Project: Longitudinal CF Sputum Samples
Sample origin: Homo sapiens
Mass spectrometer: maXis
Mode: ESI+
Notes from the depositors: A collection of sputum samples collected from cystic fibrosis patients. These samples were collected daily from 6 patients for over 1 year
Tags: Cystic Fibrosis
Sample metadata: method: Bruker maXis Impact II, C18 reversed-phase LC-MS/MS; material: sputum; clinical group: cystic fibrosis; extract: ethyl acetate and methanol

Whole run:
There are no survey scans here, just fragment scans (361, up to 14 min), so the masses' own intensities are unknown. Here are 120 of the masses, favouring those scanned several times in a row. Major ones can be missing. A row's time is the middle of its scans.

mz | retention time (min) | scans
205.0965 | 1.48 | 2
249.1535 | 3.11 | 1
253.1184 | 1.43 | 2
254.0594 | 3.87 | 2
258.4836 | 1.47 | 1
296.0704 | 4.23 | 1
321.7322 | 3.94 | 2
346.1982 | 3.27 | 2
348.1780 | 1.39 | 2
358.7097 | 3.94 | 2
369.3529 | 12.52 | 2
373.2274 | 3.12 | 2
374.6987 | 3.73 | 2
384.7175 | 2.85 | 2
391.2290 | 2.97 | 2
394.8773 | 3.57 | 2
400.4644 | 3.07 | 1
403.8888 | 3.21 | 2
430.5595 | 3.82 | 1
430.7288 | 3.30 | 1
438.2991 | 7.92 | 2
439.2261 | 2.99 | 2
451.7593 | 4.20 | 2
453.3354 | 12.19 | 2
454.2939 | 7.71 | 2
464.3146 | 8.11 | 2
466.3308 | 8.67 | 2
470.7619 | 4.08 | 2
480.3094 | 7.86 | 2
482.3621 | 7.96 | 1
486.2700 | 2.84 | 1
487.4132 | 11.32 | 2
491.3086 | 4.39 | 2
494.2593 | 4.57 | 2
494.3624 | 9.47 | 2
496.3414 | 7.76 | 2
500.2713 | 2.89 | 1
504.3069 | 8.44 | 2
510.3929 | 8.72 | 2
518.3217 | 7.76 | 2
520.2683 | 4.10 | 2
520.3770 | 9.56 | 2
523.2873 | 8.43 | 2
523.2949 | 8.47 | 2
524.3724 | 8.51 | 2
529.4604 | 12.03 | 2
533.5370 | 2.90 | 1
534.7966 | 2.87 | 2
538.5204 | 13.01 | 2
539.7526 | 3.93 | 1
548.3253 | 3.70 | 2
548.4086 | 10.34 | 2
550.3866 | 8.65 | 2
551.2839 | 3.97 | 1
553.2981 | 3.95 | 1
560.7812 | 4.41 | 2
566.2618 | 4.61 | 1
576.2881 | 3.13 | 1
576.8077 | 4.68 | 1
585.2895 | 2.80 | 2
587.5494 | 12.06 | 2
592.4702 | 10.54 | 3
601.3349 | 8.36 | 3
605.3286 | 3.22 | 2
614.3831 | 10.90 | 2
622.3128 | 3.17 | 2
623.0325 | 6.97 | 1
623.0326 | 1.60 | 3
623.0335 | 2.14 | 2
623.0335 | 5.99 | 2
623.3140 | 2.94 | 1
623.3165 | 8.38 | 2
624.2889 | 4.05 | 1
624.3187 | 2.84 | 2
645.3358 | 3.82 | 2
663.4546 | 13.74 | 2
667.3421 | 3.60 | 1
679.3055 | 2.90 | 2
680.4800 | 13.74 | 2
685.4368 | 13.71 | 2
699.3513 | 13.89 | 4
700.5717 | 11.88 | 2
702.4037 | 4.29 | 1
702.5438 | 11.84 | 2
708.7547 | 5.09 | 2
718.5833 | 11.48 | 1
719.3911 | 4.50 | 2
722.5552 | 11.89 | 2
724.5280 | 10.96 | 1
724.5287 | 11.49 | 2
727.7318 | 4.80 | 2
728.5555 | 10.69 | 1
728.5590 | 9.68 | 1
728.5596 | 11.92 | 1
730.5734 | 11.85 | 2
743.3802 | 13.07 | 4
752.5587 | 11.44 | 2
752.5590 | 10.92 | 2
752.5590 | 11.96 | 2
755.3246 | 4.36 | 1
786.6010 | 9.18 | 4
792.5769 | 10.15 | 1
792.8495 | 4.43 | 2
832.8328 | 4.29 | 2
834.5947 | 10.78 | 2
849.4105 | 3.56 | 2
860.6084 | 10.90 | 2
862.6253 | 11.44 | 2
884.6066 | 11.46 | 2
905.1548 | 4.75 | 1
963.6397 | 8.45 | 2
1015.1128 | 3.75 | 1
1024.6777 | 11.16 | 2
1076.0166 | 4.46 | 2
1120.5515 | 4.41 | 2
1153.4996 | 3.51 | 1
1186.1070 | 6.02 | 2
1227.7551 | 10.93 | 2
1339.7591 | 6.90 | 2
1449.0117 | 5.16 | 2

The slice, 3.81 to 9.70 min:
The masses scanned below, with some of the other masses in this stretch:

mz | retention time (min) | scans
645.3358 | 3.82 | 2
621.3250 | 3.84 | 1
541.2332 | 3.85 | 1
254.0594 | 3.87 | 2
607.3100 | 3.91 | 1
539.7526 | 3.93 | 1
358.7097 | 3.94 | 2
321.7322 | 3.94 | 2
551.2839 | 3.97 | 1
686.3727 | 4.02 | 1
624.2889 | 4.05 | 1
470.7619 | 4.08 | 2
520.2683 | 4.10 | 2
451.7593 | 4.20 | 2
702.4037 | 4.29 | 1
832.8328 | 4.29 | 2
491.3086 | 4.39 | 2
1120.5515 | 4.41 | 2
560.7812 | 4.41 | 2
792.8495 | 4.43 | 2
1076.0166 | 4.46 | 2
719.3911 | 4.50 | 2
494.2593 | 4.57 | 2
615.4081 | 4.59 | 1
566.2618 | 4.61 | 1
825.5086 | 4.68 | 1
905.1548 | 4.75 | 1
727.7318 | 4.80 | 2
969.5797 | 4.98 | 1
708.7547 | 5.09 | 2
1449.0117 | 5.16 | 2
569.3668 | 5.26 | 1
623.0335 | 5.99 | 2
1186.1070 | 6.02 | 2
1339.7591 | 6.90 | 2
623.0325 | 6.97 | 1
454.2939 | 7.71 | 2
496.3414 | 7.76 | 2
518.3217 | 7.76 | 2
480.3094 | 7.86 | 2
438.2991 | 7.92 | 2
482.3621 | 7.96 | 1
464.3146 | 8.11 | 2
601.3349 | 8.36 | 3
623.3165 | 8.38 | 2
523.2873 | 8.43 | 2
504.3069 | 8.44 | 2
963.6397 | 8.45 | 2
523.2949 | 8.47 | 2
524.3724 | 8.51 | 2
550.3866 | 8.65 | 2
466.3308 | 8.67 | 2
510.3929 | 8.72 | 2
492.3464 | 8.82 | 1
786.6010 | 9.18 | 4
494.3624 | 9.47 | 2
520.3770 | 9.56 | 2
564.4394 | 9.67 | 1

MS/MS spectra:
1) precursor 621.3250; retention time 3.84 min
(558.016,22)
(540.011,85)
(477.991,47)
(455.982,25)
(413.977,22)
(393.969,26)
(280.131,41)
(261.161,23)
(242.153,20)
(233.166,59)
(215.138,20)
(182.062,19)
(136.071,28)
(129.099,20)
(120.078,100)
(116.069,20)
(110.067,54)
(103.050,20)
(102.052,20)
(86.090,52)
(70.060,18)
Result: Ion formula probably C29H45N6O9+. A better scan would help confirm this.

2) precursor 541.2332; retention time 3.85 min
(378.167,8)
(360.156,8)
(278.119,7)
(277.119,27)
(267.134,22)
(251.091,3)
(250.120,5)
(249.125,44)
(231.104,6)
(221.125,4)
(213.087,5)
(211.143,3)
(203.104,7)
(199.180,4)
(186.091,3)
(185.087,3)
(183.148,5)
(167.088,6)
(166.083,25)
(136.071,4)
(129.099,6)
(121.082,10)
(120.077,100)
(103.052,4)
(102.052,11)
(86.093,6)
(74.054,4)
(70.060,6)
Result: C24H37N4O8S+; most likely C24H36N4O8S as [M+H]+. No structure assigned. Estimated probability 0.76. Class: Polypeptides. A better scan would help confirm this.
Possible structures for C24H36N4O8S [M+H]+ (probability): CSCCC(NC(=O)C(CC(C)C)NC(=O)C(Cc1ccc(O)cc1)NC(=O)C(N)CC(=O)O)C(=O)O (in silico) 0.07; CCC(C)C(NC(=O)C(Cc1ccc(O)cc1)NC(=O)C(N)CC(=O)O)C(=O)NC(CCSC)C(=O)O (in silico) 0.06; something else 0.87
Peak formulas, by exact mass: 120.077: C3H10N3O2+; 166.083: C4H12N3O4+; 183.148: C10H19N2O+; 213.087: C9H13N2O4+; 221.125: C7H17N4O4+; 231.104: C11H19O3S+; 267.134: C13H19N2O4+; 277.119: C14H17N2O4+

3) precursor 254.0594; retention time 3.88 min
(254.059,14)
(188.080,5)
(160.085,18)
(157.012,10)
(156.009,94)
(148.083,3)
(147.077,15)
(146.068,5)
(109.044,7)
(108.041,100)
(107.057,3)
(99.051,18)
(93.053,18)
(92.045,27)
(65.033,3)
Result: C10H12N3O3S+; most likely C10H11N3O3S as [M+H]+. No structure assigned.

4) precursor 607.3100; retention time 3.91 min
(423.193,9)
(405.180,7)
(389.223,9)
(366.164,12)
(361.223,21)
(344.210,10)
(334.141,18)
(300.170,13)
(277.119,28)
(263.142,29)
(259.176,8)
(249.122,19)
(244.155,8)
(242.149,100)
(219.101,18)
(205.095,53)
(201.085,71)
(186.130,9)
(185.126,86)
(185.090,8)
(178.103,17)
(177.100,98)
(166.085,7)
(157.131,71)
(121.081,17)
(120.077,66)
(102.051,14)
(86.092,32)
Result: C28H43N6O9+; most likely C28H42N6O9 as [M+H]+. No structure assigned. Estimated probability 0.80.
Possible structures for C28H42N6O9 [M+H]+ (probability): CC(C)CC(NC(=O)C(C)N)C(=O)NCC(=O)NC(Cc1ccccc1)C(=O)NC(CCC(=O)O)C(=O)NC(C)C(=O)O (in silico) 0.11; something else 0.89
Peak formulas, by exact mass: 120.077: C3H10N3O2+; 166.085: C9H12NO2+; 201.085: C6H11N5O3+•; 219.101: C13H15O3+; 242.149: C11H20N3O3+; 259.176: C11H23N4O3+; 263.142: C19H19O+; 300.170: C17H22N3O2+; 334.141: C16H20N3O5+; 344.210: C18H26N5O2+

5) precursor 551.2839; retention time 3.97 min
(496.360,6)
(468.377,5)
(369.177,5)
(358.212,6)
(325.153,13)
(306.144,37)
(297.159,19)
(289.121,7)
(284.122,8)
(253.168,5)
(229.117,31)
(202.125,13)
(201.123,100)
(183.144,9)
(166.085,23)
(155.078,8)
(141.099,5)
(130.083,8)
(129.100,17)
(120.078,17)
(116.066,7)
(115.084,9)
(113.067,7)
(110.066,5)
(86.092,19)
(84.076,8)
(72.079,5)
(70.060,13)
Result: C25H39N6O8+; most likely C25H38N6O8 as [M+H]+. No structure assigned. Estimated probability 0.77.
Peak formulas, by exact mass: 201.123: C9H17N2O3+; 229.117: C10H17N2O4+; 253.168: C17H21N2+; 297.159: C18H21N2O2+; 306.144: C15H20N3O4+; 358.212: C20H28N3O3+; 369.177: C16H25N4O6+

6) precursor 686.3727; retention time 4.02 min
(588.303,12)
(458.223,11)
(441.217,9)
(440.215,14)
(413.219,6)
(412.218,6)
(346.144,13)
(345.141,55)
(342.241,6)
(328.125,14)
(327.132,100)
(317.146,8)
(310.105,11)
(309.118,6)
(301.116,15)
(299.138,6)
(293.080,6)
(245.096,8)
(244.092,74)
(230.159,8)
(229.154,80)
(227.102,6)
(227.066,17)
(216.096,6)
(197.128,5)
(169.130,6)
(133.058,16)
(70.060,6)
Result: C30H52N7O11+; most likely C30H51N7O11 as [M+H]+. No structure assigned. Estimated probability 0.79.
Peak formulas, by exact mass: 197.128: C10H17N2O2+; 229.154: C11H21N2O3+; 299.138: C17H19N2O3+; 441.217: C16H33N4O10+; 588.303: C29H42N5O8+

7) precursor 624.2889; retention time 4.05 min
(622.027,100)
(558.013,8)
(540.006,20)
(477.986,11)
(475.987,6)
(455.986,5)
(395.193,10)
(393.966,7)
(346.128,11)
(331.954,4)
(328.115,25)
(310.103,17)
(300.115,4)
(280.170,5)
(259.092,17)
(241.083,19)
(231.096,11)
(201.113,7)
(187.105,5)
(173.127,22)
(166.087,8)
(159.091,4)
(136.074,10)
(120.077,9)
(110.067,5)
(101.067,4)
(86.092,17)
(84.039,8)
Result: C28H42N5O11+; most likely C28H41N5O11 as [M+H]+. No structure assigned.

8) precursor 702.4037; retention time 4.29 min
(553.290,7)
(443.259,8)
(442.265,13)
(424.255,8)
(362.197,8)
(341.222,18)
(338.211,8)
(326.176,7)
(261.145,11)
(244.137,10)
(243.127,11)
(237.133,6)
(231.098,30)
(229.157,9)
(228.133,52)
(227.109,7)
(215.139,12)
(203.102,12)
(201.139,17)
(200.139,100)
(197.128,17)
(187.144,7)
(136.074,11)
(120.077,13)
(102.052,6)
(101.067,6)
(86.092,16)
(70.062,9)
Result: C31H56N7O11+; most likely C31H55N7O11 as [M+H]+. No structure assigned. Estimated probability 0.88. Class: Carboxylic acids and derivatives.
Peak formulas, by exact mass: 120.077: C3H10N3O2+; 187.144: C9H19N2O2+; 197.128: C10H17N2O2+; 200.139: C9H18N3O2+; 203.102: C8H15N2O4+; 215.139: C10H19N2O3+; 341.222: C21H29N2O2+

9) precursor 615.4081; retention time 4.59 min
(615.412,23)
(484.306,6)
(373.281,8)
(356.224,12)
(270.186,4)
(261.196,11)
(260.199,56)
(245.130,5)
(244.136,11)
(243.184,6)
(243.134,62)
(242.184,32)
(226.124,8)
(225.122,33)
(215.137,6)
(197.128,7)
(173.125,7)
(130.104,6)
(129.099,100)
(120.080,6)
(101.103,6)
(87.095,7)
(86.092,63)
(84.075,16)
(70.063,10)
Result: C29H55N6O8+; most likely C29H54N6O8 as [M+H]+. No structure assigned. Estimated probability 0.94. Class: Carboxylic acids and derivatives.
Peak formulas, by exact mass: 120.080: C8H10N+; 197.128: C10H17N2O2+; 243.184: C16H23N2+; 245.130: C14H17N2O2+; 261.196: C16H25N2O+; 270.186: C18H24NO+; 373.281: C18H37N4O4+; 615.412: C29H55N6O8+ precursor

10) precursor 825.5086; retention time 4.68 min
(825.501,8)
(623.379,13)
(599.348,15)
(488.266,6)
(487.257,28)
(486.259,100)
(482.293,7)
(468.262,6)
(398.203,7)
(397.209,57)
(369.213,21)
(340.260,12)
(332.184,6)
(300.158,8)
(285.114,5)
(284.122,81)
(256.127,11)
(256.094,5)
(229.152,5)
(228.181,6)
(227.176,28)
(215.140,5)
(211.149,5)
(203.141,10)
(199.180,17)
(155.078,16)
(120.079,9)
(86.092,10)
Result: Ion formula probably C39H69N8O11+. Estimated probability 0.76.
Peak formulas, by exact mass: 199.180: C11H23N2O+; 211.149: C16H19+; 215.140: C10H19N2O3+; 227.176: C12H23N2O2+; 340.260: C18H34N3O3+; 825.501: C39H69N8O11+ precursor

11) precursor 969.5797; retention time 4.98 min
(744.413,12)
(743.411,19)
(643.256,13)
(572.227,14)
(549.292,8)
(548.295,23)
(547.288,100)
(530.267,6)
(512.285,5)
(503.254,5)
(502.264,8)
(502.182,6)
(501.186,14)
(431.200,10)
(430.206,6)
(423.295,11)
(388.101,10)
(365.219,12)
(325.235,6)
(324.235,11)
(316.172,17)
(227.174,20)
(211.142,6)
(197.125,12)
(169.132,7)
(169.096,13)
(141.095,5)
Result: Ion formula probably C48H77N10O11+. Estimated probability 0.65.
Peak formulas, by exact mass: 169.096: C8H13N2O2+; 324.235: C11H30N7O4+

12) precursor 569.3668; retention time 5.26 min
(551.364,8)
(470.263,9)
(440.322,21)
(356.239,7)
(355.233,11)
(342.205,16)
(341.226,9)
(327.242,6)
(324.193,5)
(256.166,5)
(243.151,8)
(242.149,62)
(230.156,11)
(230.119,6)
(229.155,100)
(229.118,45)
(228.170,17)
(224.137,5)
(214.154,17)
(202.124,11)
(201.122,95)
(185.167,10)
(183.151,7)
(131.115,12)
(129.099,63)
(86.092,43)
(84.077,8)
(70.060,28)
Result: C27H49N6O7+; most likely C27H48N6O7 as [M+H]+. No structure assigned. Estimated probability 0.70.
Peak formulas, by exact mass: 201.122: C9H17N2O3+; 228.170: C11H22N3O2+; 229.155: C11H21N2O3+; 242.149: C11H20N3O3+; 256.166: C12H22N3O3+; 324.193: C16H26N3O4+; 327.242: C21H31N2O+; 341.226: C14H33N2O7+; 342.205: C16H28N3O5+; 355.233: C17H31N4O4+; 356.239: C14H34N3O7+; 440.322: C22H42N5O4+

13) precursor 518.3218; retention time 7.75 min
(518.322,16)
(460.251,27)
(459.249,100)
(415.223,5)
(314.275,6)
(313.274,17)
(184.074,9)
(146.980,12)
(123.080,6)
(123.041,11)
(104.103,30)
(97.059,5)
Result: Likely the lipid LPC 16:0 (C24H50NO7P, [M+Na]+). Estimated probability 0.85.
Peak formulas, by exact mass: 123.041: C5H8NaO2+; 123.080: C8H11O+; 313.274: C19H37O3+; 415.223: C19H37NaO6P+; 459.249: C21H41NaO7P+ (C3H9N lost); 518.322: C24H50NNaO7P+ precursor

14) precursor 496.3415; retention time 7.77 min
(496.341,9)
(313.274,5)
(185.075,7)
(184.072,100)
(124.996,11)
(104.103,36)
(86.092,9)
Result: Elutes with scan 13, and together they fit one molecule, C24H50NO7P, as [M+Na]+ there and [M+H]+ here. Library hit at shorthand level: LPC 16:0 | C24H50NO7P | [M+H]+. The spectrum gives chain length, not branching or attachment site.
Peak formulas, by exact mass: 184.072: C5H15NO4P+; 313.274: C19H37O3+; 496.341: C24H51NO7P+ precursor

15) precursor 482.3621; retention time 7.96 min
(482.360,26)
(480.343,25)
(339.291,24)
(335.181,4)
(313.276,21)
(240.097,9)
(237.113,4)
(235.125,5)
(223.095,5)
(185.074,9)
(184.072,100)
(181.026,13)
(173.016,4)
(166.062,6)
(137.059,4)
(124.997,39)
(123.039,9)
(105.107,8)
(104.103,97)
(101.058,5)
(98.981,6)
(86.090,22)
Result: C24H53NO6P+; most likely C24H52NO6P as [M+H]+. No structure assigned.

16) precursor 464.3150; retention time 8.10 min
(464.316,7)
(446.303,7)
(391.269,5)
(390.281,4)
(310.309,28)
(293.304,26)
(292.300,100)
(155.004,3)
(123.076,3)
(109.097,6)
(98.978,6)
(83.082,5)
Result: Likely the lipid LPE O-18:2 (C23H46NO6P, [M+H]+). Estimated probability 0.89.
Peak formulas, by exact mass: 292.300: C20H38N+; 310.309: C20H40NO+; 446.303: C23H45NO5P+ (H2O lost); 464.316: C23H47NO6P+ precursor

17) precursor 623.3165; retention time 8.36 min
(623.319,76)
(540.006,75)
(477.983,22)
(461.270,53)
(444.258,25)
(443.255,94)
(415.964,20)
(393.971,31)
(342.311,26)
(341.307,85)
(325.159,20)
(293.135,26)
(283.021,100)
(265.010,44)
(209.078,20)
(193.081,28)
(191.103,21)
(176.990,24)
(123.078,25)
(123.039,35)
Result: Tentatively the lipid LPI 18:0 (C27H53O12P, [M+Na]+). A better scan would help confirm this. Estimated probability 0.67.
Peak formulas, by exact mass: 123.078: C6H12NaO+; 191.103: C10H16NaO2+; 209.078: C9H14NaO4+; 325.159: C24H21O+; 341.307: C21H41O3+; 443.255: C21H41NaO6P+; 461.270: C21H42NaO9+; 623.319: C27H53NaO12P+ precursor

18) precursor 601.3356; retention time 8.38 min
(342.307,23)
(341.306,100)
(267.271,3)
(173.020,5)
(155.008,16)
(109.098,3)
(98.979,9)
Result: Elutes with scan 17, and together they fit one molecule, C27H53O12P, as [M+Na]+ there and [M+H]+ here. Tentatively the lipid LPI 18:0 (C27H53O12P, [M+H]+). Another ion of the same compound would help confirm this. Estimated probability 0.64.
Peak formulas, by exact mass: 173.020: C3H10O6P+; 341.306: C21H41O3+

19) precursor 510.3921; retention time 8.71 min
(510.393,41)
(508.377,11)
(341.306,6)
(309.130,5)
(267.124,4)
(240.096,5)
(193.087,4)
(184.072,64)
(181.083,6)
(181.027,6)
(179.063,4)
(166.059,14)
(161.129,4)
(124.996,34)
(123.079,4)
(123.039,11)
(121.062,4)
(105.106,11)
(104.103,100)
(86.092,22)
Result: Composition C26H57NO6P+; not identified further. A better scan would help confirm this.

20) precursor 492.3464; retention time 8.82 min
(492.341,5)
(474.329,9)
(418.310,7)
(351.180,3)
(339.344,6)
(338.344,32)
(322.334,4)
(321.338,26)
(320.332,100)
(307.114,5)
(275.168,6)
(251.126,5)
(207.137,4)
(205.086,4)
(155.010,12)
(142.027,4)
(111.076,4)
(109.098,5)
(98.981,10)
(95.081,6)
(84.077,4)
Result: Likely the lipid LPE O-20:2 (C25H50NO6P, [M+H]+). Estimated probability 0.87.
Peak formulas, by exact mass: 142.027: C2H9NO4P+; 155.010: C3H8O5P+; 205.086: C12H13O3+; 320.332: C22H42N+; 418.310: C22H45NO4P+ (C3H6O2 lost); 492.341: C25H51NO6P+ precursor

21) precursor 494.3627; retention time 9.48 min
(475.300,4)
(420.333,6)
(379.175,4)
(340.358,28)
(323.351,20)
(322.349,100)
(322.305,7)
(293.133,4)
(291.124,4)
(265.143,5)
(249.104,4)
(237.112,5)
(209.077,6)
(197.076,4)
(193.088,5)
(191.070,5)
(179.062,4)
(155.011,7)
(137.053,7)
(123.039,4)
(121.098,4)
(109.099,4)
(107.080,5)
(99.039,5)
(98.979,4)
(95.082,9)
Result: Likely the lipid LPE O-20:1 (C25H52NO6P, [M+H]+). Estimated probability 0.89.
Peak formulas, by exact mass: 155.011: C3H8O5P+; 191.070: C11H11O3+; 322.349: C22H44N+; 340.358: C22H46NO+

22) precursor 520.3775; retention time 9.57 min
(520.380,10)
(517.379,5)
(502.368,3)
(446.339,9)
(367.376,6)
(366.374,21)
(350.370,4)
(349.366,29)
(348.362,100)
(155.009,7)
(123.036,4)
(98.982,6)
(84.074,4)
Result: Likely the lipid LPE O-22:2 (C27H54NO6P, [M+H]+). Estimated probability 0.86.
Peak formulas, by exact mass: 155.009: C3H8O5P+; 348.362: C24H46N+; 366.374: C24H48NO+; 446.339: C24H49NO4P+ (C3H6O2 lost); 520.380: C27H55NO6P+ precursor

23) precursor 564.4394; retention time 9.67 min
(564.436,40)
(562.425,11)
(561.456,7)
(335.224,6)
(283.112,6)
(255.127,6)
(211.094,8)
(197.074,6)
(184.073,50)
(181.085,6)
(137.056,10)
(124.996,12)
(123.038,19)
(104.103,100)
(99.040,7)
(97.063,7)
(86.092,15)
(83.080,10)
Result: Composition C30H63NO6P+; not identified further. A better scan would help confirm this. Some main peaks are unassigned, so the spectrum may be mixed.

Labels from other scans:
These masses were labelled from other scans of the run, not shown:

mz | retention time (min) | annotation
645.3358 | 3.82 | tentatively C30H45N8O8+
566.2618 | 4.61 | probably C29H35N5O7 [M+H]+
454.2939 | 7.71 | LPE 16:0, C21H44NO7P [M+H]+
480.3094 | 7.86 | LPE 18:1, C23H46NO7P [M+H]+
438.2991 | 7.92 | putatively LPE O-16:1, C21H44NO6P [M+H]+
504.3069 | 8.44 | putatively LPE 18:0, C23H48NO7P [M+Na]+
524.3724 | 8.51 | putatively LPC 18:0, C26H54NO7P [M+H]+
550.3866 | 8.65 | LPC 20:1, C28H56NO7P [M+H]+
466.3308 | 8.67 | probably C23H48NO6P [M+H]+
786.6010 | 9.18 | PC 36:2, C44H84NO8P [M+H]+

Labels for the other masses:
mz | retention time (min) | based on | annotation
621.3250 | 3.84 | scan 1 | tentatively C29H45N6O9+
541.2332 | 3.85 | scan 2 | probably C24H36N4O8S [M+H]+
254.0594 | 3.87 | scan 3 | probably C10H11N3O3S [M+H]+
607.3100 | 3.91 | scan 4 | probably C28H42N6O9 [M+H]+
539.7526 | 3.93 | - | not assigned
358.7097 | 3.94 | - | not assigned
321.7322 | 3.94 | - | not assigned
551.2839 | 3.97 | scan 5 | probably C25H38N6O8 [M+H]+
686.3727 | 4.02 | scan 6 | probably C30H51N7O11 [M+H]+
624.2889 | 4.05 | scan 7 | probably C28H41N5O11 [M+H]+
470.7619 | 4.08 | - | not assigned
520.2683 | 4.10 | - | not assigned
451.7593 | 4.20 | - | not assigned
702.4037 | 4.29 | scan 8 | probably C31H55N7O11 [M+H]+
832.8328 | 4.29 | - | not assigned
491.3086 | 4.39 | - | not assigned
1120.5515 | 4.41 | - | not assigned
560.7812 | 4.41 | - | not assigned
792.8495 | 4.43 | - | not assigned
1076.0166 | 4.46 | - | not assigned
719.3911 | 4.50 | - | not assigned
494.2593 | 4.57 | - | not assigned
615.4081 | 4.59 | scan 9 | probably C29H54N6O8 [M+H]+
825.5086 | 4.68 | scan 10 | tentatively C39H69N8O11+
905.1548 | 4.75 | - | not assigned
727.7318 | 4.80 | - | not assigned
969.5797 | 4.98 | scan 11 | tentatively C48H77N10O11+
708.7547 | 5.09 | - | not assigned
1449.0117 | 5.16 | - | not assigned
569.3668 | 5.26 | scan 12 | probably C27H48N6O7 [M+H]+
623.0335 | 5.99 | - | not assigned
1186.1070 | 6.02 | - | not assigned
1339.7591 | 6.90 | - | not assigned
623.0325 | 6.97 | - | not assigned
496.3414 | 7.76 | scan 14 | putatively LPC 16:0, C24H50NO7P [M+H]+
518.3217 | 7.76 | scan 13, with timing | probably [M+Na]+ of the molecule that gives 496.3414 (putatively LPC 16:0)
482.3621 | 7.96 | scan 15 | probably C24H52NO6P [M+H]+
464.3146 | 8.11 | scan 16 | likely LPE O-18:2, C23H46NO6P [M+H]+
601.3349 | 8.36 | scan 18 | tentatively LPI 18:0, C27H53O12P [M+H]+
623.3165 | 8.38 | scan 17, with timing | probably [M+Na]+ of the molecule that gives 601.3349 (tentatively LPI 18:0)
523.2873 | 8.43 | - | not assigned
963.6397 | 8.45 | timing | probably [2M+H]+ of the molecule that gives 504.3069 (putatively LPE 18:0)
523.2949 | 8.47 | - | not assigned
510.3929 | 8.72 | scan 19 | probably C26H57NO6P+
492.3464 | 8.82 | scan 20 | likely LPE O-20:2, C25H50NO6P [M+H]+
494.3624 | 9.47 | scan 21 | likely LPE O-20:1, C25H52NO6P [M+H]+
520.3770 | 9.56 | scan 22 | likely LPE O-22:2, C27H54NO6P [M+H]+
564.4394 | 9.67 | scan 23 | probably C30H63NO6P+ (the spectrum may be mixed)

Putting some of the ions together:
- At 7.76 min, 2 masses probably come from one molecule, putatively LPC 16:0 (C24H50NO7P): 496.3414 [M+H]+ and 518.3217 [M+Na]+.
- At 8.36 min, 2 masses probably come from one molecule, tentatively LPI 18:0 (C27H53O12P): 601.3349 [M+H]+ and 623.3165 [M+Na]+.
- At 8.44 min, 2 masses probably come from one molecule, putatively LPE 18:0 (C23H48NO7P): 504.3069 [M+Na]+ and 963.6397 [2M+H]+.